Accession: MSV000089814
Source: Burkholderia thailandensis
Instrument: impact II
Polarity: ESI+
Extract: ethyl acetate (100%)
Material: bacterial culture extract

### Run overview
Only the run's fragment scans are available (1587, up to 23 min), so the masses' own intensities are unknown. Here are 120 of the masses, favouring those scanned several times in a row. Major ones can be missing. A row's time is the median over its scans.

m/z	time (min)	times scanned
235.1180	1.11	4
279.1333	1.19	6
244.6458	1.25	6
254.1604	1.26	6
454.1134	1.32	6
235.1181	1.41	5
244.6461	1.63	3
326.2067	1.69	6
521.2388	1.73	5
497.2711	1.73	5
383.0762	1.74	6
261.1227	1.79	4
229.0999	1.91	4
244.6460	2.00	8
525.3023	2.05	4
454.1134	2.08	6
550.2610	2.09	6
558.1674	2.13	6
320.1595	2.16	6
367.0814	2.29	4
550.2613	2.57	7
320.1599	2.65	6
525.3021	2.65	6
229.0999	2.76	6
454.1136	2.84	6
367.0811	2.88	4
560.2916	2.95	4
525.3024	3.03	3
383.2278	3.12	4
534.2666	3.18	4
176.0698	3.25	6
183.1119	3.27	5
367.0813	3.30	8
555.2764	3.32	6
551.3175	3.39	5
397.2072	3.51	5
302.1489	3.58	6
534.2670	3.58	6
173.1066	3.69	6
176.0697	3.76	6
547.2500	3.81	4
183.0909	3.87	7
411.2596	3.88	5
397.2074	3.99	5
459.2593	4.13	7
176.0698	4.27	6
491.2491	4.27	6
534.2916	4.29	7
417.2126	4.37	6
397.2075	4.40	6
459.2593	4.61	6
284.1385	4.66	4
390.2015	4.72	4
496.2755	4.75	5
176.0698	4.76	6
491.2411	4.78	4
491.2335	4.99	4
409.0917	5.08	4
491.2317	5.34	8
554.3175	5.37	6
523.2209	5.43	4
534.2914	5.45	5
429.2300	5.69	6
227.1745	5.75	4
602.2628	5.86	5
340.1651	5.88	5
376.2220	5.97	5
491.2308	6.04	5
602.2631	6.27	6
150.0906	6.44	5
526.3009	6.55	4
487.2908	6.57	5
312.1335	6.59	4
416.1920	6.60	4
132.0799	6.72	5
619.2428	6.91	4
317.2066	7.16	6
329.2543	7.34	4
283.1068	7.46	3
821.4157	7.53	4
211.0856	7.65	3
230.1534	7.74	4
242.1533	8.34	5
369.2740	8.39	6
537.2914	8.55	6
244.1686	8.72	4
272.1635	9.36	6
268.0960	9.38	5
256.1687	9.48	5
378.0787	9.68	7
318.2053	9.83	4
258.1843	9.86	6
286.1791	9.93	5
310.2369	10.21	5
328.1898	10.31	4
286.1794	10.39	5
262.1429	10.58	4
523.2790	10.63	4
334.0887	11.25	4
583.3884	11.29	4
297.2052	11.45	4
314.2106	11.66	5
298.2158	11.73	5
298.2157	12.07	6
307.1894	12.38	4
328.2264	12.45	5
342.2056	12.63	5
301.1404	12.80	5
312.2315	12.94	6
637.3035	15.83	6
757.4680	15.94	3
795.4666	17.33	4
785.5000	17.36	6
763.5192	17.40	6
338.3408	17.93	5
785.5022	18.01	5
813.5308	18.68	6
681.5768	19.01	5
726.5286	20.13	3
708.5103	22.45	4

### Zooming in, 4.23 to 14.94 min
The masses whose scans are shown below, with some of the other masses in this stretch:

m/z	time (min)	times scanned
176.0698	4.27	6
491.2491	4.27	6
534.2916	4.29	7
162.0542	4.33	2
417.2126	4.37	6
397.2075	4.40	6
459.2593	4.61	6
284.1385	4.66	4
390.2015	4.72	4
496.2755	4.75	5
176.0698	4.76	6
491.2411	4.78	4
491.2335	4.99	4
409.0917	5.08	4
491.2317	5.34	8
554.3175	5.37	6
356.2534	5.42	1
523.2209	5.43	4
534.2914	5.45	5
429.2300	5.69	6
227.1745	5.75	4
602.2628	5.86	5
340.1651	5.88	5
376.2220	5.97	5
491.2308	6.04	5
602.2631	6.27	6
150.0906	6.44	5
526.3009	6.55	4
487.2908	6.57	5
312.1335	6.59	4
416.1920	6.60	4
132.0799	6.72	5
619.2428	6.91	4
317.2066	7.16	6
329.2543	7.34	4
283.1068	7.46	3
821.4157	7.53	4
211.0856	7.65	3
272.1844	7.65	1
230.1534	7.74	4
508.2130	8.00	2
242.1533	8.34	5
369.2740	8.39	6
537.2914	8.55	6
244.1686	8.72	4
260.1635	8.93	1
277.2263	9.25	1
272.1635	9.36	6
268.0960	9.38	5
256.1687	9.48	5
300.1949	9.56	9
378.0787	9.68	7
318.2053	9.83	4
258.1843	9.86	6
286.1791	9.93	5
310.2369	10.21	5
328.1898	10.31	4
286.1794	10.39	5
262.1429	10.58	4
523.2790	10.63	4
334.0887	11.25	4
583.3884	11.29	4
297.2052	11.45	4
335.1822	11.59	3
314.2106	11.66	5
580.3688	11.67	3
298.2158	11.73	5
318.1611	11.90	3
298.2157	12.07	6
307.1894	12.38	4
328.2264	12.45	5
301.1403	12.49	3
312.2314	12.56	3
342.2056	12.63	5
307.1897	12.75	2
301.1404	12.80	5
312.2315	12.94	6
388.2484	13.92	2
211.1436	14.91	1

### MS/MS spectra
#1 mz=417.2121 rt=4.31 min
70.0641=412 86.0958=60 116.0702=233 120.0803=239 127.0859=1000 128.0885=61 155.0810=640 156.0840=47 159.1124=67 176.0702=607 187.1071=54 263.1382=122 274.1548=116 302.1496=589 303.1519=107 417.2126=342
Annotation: Assigned ions: 176.0702 C10H10NO2+, 155.0810 C7H11N2O2+, 127.0859 C6H11N2O+. Ion C21H29N4O5+, likely [M+H]+ of C21H28N4O5; structure open. Likely class: Polypeptides.
Structure candidates for C21H28N4O5 [M+H]+, most likely first: NCC(=O)N1CCCC1C(=O)NC(Cc1ccccc1)C(=O)N1CCCC1C(=O)O (in silico): 0.22 | something else: 0.78

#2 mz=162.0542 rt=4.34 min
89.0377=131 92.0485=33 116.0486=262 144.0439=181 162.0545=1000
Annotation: Fragment formulas: 144.0439 C9H6NO+, 116.0486 C8H6N+, 92.0485 C6H6N+, 89.0377 C7H5+. Ion C9H8NO2+, likely [M+H]+ of C9H7NO2; structure open. Likely class: Quinolines and derivatives.

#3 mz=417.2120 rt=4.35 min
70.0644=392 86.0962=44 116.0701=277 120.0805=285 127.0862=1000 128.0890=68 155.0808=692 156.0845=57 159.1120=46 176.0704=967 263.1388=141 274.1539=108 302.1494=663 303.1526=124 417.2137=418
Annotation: Assigned ions: 176.0704 C10H10NO2+, 127.0862 C6H11N2O+. Ion C21H29N4O5+, likely [M+H]+ of C21H28N4O5; structure open. Likely class: Polypeptides.
Structure candidates for C21H28N4O5 [M+H]+, most likely first: NCC(=O)N1CCCC1C(=O)NC(Cc1ccccc1)C(=O)N1CCCC1C(=O)O (in silico): 0.22 | something else: 0.78

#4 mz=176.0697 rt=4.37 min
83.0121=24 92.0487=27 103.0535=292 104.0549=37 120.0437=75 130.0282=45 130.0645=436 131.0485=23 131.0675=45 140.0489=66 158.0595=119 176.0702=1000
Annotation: Fragments: 158.0595 C10H8NO+, 140.0489 C10H6N+, 130.0645 C9H8N+, 120.0437 C7H6NO+, 103.0535 C8H7+, 92.0487 C6H6N+. Composition C10H10NO2+; not identified further. Likely class: Quinolines and derivatives.

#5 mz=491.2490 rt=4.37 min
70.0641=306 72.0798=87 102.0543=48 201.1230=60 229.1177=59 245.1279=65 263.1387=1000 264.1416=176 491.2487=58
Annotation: Fragments: 263.1387 C14H19N2O3+, 72.0798 C4H10N+, 70.0641 C4H8N+. Composition C24H35N4O7+; not identified further. Likely class: Carboxylic acids and derivatives.

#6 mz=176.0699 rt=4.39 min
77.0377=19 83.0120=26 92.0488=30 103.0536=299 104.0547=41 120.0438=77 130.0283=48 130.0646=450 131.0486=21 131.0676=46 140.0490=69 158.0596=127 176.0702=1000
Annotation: Peaks explained: 158.0596 C10H8NO+, 130.0646 C9H8N+, 103.0536 C8H7+. Composition C10H10NO2+; not identified further. Likely class: Quinolines and derivatives.

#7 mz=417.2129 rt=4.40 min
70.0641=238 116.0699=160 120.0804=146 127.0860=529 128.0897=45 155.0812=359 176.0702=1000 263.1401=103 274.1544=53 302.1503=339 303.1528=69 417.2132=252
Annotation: Fragment formulas: 176.0702 C10H10NO2+, 155.0812 C7H11N2O2+, 127.0860 C6H11N2O+, 70.0641 C4H8N+. Ion C21H29N4O5+, likely [M+H]+ of C21H28N4O5; structure open. Likely class: Polypeptides.
Structure candidates for C21H28N4O5 [M+H]+, most likely first: NCC(=O)N1CCCC1C(=O)NC(Cc1ccccc1)C(=O)N1CCCC1C(=O)O (in silico): 0.22 | something else: 0.78

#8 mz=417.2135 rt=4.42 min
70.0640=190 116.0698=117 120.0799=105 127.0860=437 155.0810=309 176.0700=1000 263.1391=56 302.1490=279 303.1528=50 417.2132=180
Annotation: Fragments: 176.0700 C10H10NO2+, 155.0810 C7H11N2O2+, 127.0860 C6H11N2O+. Ion C21H29N4O5+, likely [M+H]+ of C21H28N4O5; structure open. Likely class: Polypeptides.
Structure candidates for C21H28N4O5 [M+H]+, most likely first: NCC(=O)N1CCCC1C(=O)NC(Cc1ccccc1)C(=O)N1CCCC1C(=O)O (in silico): 0.22 | something else: 0.78

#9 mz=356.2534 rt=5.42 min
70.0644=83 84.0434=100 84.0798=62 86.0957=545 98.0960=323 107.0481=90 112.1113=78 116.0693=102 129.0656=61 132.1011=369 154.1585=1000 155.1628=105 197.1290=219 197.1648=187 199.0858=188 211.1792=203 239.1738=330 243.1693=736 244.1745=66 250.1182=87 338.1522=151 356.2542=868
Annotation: Assigned product ions: 243.1693 C12H23N2O3+, 154.1585 C10H20N+, 86.0957 C5H12N+. Best ion formula, uncertain: C18H34N3O4+. Likely class: Carboxylic acids and derivatives.

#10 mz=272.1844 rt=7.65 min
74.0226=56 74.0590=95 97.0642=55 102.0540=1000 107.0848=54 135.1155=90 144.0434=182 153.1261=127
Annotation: Fragments: 153.1261 C10H17O+, 102.0540 C4H8NO2+, 74.0590 C3H8NO+. Likely 3-hydroxy-C10-homoserine lactone, CCCCCCCC(O)CC(=O)NC1CCOC1=O or a close isomer (C14H25NO4, [M+H]+). Likely class: Carboxylic acids and derivatives.
Structure candidates for C14H25NO4 [M+H]+, most likely first: 3-hydroxy-C10-homoserine lactone, CCCCCCCC(O)CC(=O)NC1CCOC1=O: 0.48 | CCCCCCC(O)CCC(=O)NC1CCOC1=O (in silico): 0.07 | something else: 0.45

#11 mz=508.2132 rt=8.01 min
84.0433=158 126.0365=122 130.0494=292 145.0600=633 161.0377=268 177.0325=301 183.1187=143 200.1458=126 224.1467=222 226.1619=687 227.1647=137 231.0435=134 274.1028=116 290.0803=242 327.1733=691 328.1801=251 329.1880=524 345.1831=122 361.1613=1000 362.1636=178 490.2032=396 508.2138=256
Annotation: Losses from the precursor: H2O to 490.2032. By mass alone: 145.0600 C5H9N2O3+, 130.0494 C5H8NO3+. No confident formula. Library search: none.

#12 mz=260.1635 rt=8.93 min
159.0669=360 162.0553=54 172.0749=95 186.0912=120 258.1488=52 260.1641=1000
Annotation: Assigned ions: 186.0912 C12H12NO+, 172.0749 C11H10NO+. Ion C16H22NO2+, likely [M+H]+ of C16H21NO2; structure open.
Structure candidates for C16H21NO2 [M+H]+, most likely first: 2-(7-hydroxyheptyl)-1H-quinolin-4-one, O=c1cc(CCCCCCCO)[nH]c2ccccc12: 0.38 | something else: 0.62

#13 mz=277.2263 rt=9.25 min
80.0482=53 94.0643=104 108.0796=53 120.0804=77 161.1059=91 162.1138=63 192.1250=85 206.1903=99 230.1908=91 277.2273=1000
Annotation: Fragment formulas: 161.1059 C10H13N2+, 94.0643 C6H8N+. Best ion formula, uncertain: C17H29N2O+.

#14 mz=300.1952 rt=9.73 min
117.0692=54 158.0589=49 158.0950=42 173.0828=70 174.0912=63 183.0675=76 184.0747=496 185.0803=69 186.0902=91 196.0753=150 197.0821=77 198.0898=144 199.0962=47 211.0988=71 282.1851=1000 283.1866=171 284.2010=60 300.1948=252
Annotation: Losses from the precursor: H2O to 282.1851. By mass alone: 117.0692 C9H9+. No confident formula. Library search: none.

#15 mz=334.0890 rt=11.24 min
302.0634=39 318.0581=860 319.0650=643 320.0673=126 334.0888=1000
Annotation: Ion C20H16NO2S+, likely [M+H]+ of C20H15NO2S; structure open.

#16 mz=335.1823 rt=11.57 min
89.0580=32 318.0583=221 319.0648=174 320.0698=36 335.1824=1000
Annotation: Best ion formula, uncertain: C17H28NaO5+. Another ion of the same compound would help confirm this.

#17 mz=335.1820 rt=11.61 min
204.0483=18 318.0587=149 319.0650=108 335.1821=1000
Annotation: Best ion formula, uncertain: C17H28NaO5+. Another ion of the same compound would help confirm this.

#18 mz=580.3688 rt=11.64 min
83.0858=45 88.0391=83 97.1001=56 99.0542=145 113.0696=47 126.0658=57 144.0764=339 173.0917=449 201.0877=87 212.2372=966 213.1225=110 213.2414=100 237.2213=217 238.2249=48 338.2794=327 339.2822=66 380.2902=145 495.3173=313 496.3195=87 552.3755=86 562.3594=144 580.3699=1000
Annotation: By mass alone: 173.0917 C7H13N2O3+, 126.0658 C5H8N3O+, 99.0542 C4H7N2O+, 97.1001 C7H13+, 88.0391 C3H6NO2+. No confident formula. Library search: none.

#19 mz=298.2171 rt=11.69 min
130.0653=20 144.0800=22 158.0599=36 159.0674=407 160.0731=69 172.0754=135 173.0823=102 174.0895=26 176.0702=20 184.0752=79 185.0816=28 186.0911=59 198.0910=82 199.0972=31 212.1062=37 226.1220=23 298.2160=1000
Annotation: Peaks explained: 198.0910 C13H12NO+, 186.0911 C12H12NO+, 184.0752 C12H10NO+, 172.0754 C11H10NO+. [M+H]+ of C20H27NO; a weak lead is CCCCCCCCC=CCc1cc(=O)c2ccccc2[nH]1 or something close to it. Likely class: Quinolines and derivatives.

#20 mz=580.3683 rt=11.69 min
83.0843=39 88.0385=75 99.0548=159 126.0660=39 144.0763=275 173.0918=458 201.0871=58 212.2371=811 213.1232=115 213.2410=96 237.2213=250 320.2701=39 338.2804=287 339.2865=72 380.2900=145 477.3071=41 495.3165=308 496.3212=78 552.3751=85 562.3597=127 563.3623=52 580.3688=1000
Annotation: By mass alone: 173.0918 C7H13N2O3+, 144.0763 C5H10N3O2+, 99.0548 C4H7N2O+, 88.0385 C3H6NO2+. No confident formula. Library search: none.

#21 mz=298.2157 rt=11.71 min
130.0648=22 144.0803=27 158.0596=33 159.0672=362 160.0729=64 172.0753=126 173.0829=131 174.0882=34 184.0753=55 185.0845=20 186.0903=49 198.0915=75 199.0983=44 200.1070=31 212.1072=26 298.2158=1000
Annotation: Peaks explained: 186.0903 C12H12NO+, 184.0753 C12H10NO+, 172.0753 C11H10NO+. [M+H]+ of C20H27NO; a weak lead is CCCCCCCCC=CCc1cc(=O)c2ccccc2[nH]1 or something close to it. Likely class: Quinolines and derivatives.

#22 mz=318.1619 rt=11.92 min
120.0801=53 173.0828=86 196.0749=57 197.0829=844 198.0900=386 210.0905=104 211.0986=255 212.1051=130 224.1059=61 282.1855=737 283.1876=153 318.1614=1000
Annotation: Losses from the precursor: HCl to 282.1855. By mass alone: 120.0801 C8H10N+. No confident formula. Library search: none.

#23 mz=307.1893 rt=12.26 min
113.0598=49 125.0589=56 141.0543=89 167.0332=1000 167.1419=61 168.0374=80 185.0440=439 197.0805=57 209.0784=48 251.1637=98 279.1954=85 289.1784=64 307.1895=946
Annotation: Fragments: 289.1784 C18H25O3+, 251.1637 C15H23O3+, 197.0805 C10H13O4+, 167.1419 C11H19O+, 167.0332 C8H7O4+, 141.0543 C7H9O3+. Ion C18H27O4+, likely [M+H]+ of C18H26O4; structure open.
Structure candidates for C18H26O4 [M+H]+, most likely first: 1-(2-hydroxy-5-propanoylfuran-3-yl)-2-methyldec-2-en-1-one, CCCCCCCC=C(C)C(=O)c1cc(C(=O)CC)oc1O: 0.20 | Iso-malleicyprol, CCCCCCCC=C(C)C(=O)c1cc(C2(O)CC2)oc1O: 0.17 | something else: 0.63

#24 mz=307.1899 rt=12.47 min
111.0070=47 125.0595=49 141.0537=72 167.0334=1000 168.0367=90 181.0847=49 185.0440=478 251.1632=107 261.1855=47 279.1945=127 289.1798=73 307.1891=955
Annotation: Losses from the precursor: CO to 279.1945. Assigned ions: 279.1945 C17H27O3+, 167.0334 C8H7O4+. Ion C18H27O4+, likely [M+H]+ of C18H26O4; structure open.
Structure candidates for C18H26O4 [M+H]+, most likely first: 1-(2-hydroxy-5-propanoylfuran-3-yl)-2-methyldec-2-en-1-one, CCCCCCCC=C(C)C(=O)c1cc(C(=O)CC)oc1O: 0.20 | Iso-malleicyprol, CCCCCCCC=C(C)C(=O)c1cc(C2(O)CC2)oc1O: 0.17 | something else: 0.63

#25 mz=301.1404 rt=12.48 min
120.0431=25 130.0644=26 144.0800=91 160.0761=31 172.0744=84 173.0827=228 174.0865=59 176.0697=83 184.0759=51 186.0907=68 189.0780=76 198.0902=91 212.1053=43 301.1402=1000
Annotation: Probably not a sample metabolite as such: calcium adduct ion, CaC10H26N2O4Na+.

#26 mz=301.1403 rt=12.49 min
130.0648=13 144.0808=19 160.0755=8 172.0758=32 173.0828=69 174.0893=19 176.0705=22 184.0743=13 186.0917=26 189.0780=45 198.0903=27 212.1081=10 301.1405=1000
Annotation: Probably not a sample metabolite as such: calcium adduct ion, CaC10H26N2O4Na+.

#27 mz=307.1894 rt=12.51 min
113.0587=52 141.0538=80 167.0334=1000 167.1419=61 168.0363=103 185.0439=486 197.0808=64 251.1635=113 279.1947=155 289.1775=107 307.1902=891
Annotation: Losses from the precursor: H2O to 289.1775, CO to 279.1947. Assigned product ions: 289.1775 C18H25O3+, 279.1947 C17H27O3+, 251.1635 C15H23O3+, 167.0334 C8H7O4+. Best ion formula, uncertain: C18H27O4+.
Structure candidates for C18H26O4 [M+H]+, most likely first: Iso-malleicyprol, CCCCCCCC=C(C)C(=O)c1cc(C2(O)CC2)oc1O: 0.13 | 1-(2-hydroxy-5-propanoylfuran-3-yl)-2-methyldec-2-en-1-one, CCCCCCCC=C(C)C(=O)c1cc(C(=O)CC)oc1O: 0.12 | something else: 0.75

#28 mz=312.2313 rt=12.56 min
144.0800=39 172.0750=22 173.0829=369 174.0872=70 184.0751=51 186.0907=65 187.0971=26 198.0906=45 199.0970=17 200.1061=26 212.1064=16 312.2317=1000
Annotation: Assigned ions: 200.1061 C13H14NO+, 198.0906 C13H12NO+, 186.0907 C12H12NO+, 184.0751 C12H10NO+, 172.0750 C11H10NO+, 144.0800 C10H10N+. [M+H]+ of C21H29NO; a weak lead is CCCCCCCCC=CCc1[nH]c2ccccc2c(=O)c1C or something close to it. Likely class: Quinolines and derivatives.

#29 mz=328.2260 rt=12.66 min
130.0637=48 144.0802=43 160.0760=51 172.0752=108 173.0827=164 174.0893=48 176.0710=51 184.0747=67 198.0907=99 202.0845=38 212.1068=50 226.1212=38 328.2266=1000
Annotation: Formula candidates: C21H30NO2+, score 0.83. If right, neutral C21H29NO2, [M+H]+. If C21H30NO2+: peaks explained: 198.0907 C13H12NO+, 172.0752 C11H10NO+. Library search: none.

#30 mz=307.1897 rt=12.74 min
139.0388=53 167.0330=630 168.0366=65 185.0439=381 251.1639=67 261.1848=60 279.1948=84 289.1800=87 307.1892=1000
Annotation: Losses from the precursor: CO to 279.1948. Assigned ions: 279.1948 C17H27O3+, 251.1639 C15H23O3+, 167.0330 C8H7O4+. Ion C18H27O4+, likely [M+H]+ of C18H26O4; structure open.
Structure candidates for C18H26O4 [M+H]+, most likely first: 1-(2-hydroxy-5-propanoylfuran-3-yl)-2-methyldec-2-en-1-one, CCCCCCCC=C(C)C(=O)c1cc(C(=O)CC)oc1O: 0.19 | Iso-malleicyprol, CCCCCCCC=C(C)C(=O)c1cc(C2(O)CC2)oc1O: 0.17 | something else: 0.64

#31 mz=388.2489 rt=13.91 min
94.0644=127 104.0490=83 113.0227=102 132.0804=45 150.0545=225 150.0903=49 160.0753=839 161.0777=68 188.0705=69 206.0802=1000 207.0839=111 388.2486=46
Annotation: By mass alone: 113.0227 C5H5O3+, 104.0490 C7H6N+, 94.0644 C6H8N+. Formula candidates: C20H38NO4S+, score 0.14. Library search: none.

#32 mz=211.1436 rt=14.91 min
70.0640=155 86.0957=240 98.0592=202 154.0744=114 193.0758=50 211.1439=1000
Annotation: Assigned ions: 98.0592 C5H8NO+, 86.0957 C5H12N+, 70.0640 C4H8N+. [M+H]+ of C11H18N2O2; a weak lead is Cyclo(proline-leucine), CC(C)CC1NC(=O)C2CCCN2C1=O or something close to it. Likely class: Carboxylic acids and derivatives.
Structure candidates for C11H18N2O2 [M+H]+, most likely first: Cyclo(proline-leucine), CC(C)CC1NC(=O)C2CCCN2C1=O: 0.41 | something else: 0.59

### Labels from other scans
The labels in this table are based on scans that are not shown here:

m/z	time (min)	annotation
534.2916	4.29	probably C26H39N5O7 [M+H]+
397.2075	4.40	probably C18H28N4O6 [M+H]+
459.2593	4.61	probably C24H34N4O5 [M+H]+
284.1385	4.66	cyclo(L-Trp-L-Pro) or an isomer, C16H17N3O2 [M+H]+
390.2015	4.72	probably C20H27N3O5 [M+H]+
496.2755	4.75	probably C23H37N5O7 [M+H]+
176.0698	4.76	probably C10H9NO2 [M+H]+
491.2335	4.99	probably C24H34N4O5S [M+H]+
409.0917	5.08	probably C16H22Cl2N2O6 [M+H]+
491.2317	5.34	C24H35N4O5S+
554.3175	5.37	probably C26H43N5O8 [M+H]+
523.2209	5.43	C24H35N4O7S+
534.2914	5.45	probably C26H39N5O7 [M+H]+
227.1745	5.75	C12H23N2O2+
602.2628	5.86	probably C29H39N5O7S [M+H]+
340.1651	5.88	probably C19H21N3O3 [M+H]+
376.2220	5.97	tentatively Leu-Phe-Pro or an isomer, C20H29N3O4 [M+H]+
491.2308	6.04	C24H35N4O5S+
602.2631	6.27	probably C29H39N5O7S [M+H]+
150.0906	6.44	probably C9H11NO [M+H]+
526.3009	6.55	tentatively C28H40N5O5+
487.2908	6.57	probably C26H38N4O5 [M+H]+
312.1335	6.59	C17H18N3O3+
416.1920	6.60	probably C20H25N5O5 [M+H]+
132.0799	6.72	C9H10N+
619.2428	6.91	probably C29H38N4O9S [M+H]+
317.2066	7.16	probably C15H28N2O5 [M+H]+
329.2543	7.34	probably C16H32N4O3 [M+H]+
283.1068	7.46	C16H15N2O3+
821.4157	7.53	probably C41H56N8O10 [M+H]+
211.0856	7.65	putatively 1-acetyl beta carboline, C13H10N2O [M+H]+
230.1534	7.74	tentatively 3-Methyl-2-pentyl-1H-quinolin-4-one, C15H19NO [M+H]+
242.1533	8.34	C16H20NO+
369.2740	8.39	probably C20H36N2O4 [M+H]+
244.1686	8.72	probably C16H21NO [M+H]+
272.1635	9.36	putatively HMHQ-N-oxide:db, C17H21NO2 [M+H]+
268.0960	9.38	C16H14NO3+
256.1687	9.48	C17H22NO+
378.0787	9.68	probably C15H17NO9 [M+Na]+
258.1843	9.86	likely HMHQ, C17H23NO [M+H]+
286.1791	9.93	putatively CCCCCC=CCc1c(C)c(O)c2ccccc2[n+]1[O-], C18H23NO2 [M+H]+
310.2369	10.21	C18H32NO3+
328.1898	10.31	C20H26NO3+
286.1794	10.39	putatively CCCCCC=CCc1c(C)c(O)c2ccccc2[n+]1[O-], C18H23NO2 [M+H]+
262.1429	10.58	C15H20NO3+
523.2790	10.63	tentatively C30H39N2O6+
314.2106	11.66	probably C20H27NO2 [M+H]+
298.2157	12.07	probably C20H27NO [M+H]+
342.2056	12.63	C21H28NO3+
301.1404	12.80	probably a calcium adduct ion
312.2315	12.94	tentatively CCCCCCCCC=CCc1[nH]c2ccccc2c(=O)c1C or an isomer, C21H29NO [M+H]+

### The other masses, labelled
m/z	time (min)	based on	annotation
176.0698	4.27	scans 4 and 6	C10H10NO2+
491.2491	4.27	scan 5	C24H35N4O7+
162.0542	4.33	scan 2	probably C9H7NO2 [M+H]+
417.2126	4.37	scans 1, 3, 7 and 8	probably C21H28N4O5 [M+H]+
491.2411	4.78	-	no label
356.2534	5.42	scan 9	tentatively C18H34N3O4+
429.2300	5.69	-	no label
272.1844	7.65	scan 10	likely 3-hydroxy-C10-homoserine lactone or an isomer, C14H25NO4 [M+H]+
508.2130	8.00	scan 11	no label
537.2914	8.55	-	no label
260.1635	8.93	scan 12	probably C16H21NO2 [M+H]+
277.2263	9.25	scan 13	tentatively C17H29N2O+
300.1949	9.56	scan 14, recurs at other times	no label (perhaps background, or a peak's tail)
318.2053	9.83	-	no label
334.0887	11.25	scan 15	probably C20H15NO2S [M+H]+
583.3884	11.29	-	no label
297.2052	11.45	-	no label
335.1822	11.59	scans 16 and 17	tentatively C17H28NaO5+
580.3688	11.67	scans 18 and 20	no label
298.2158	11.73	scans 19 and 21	tentatively CCCCCCCCC=CCc1cc(=O)c2ccccc2[nH]1 or an isomer, C20H27NO [M+H]+
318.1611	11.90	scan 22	no label
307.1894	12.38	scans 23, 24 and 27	probably C18H26O4 [M+H]+
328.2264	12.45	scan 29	no label
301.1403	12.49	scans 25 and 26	probably a calcium adduct ion
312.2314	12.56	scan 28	tentatively CCCCCCCCC=CCc1[nH]c2ccccc2c(=O)c1C or an isomer, C21H29NO [M+H]+
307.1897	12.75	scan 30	probably C18H26O4 [M+H]+
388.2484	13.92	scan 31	no label
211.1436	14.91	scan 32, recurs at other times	tentatively Cyclo(proline-leucine) or an isomer, C11H18N2O2 [M+H]+ (perhaps background, or a peak's tail)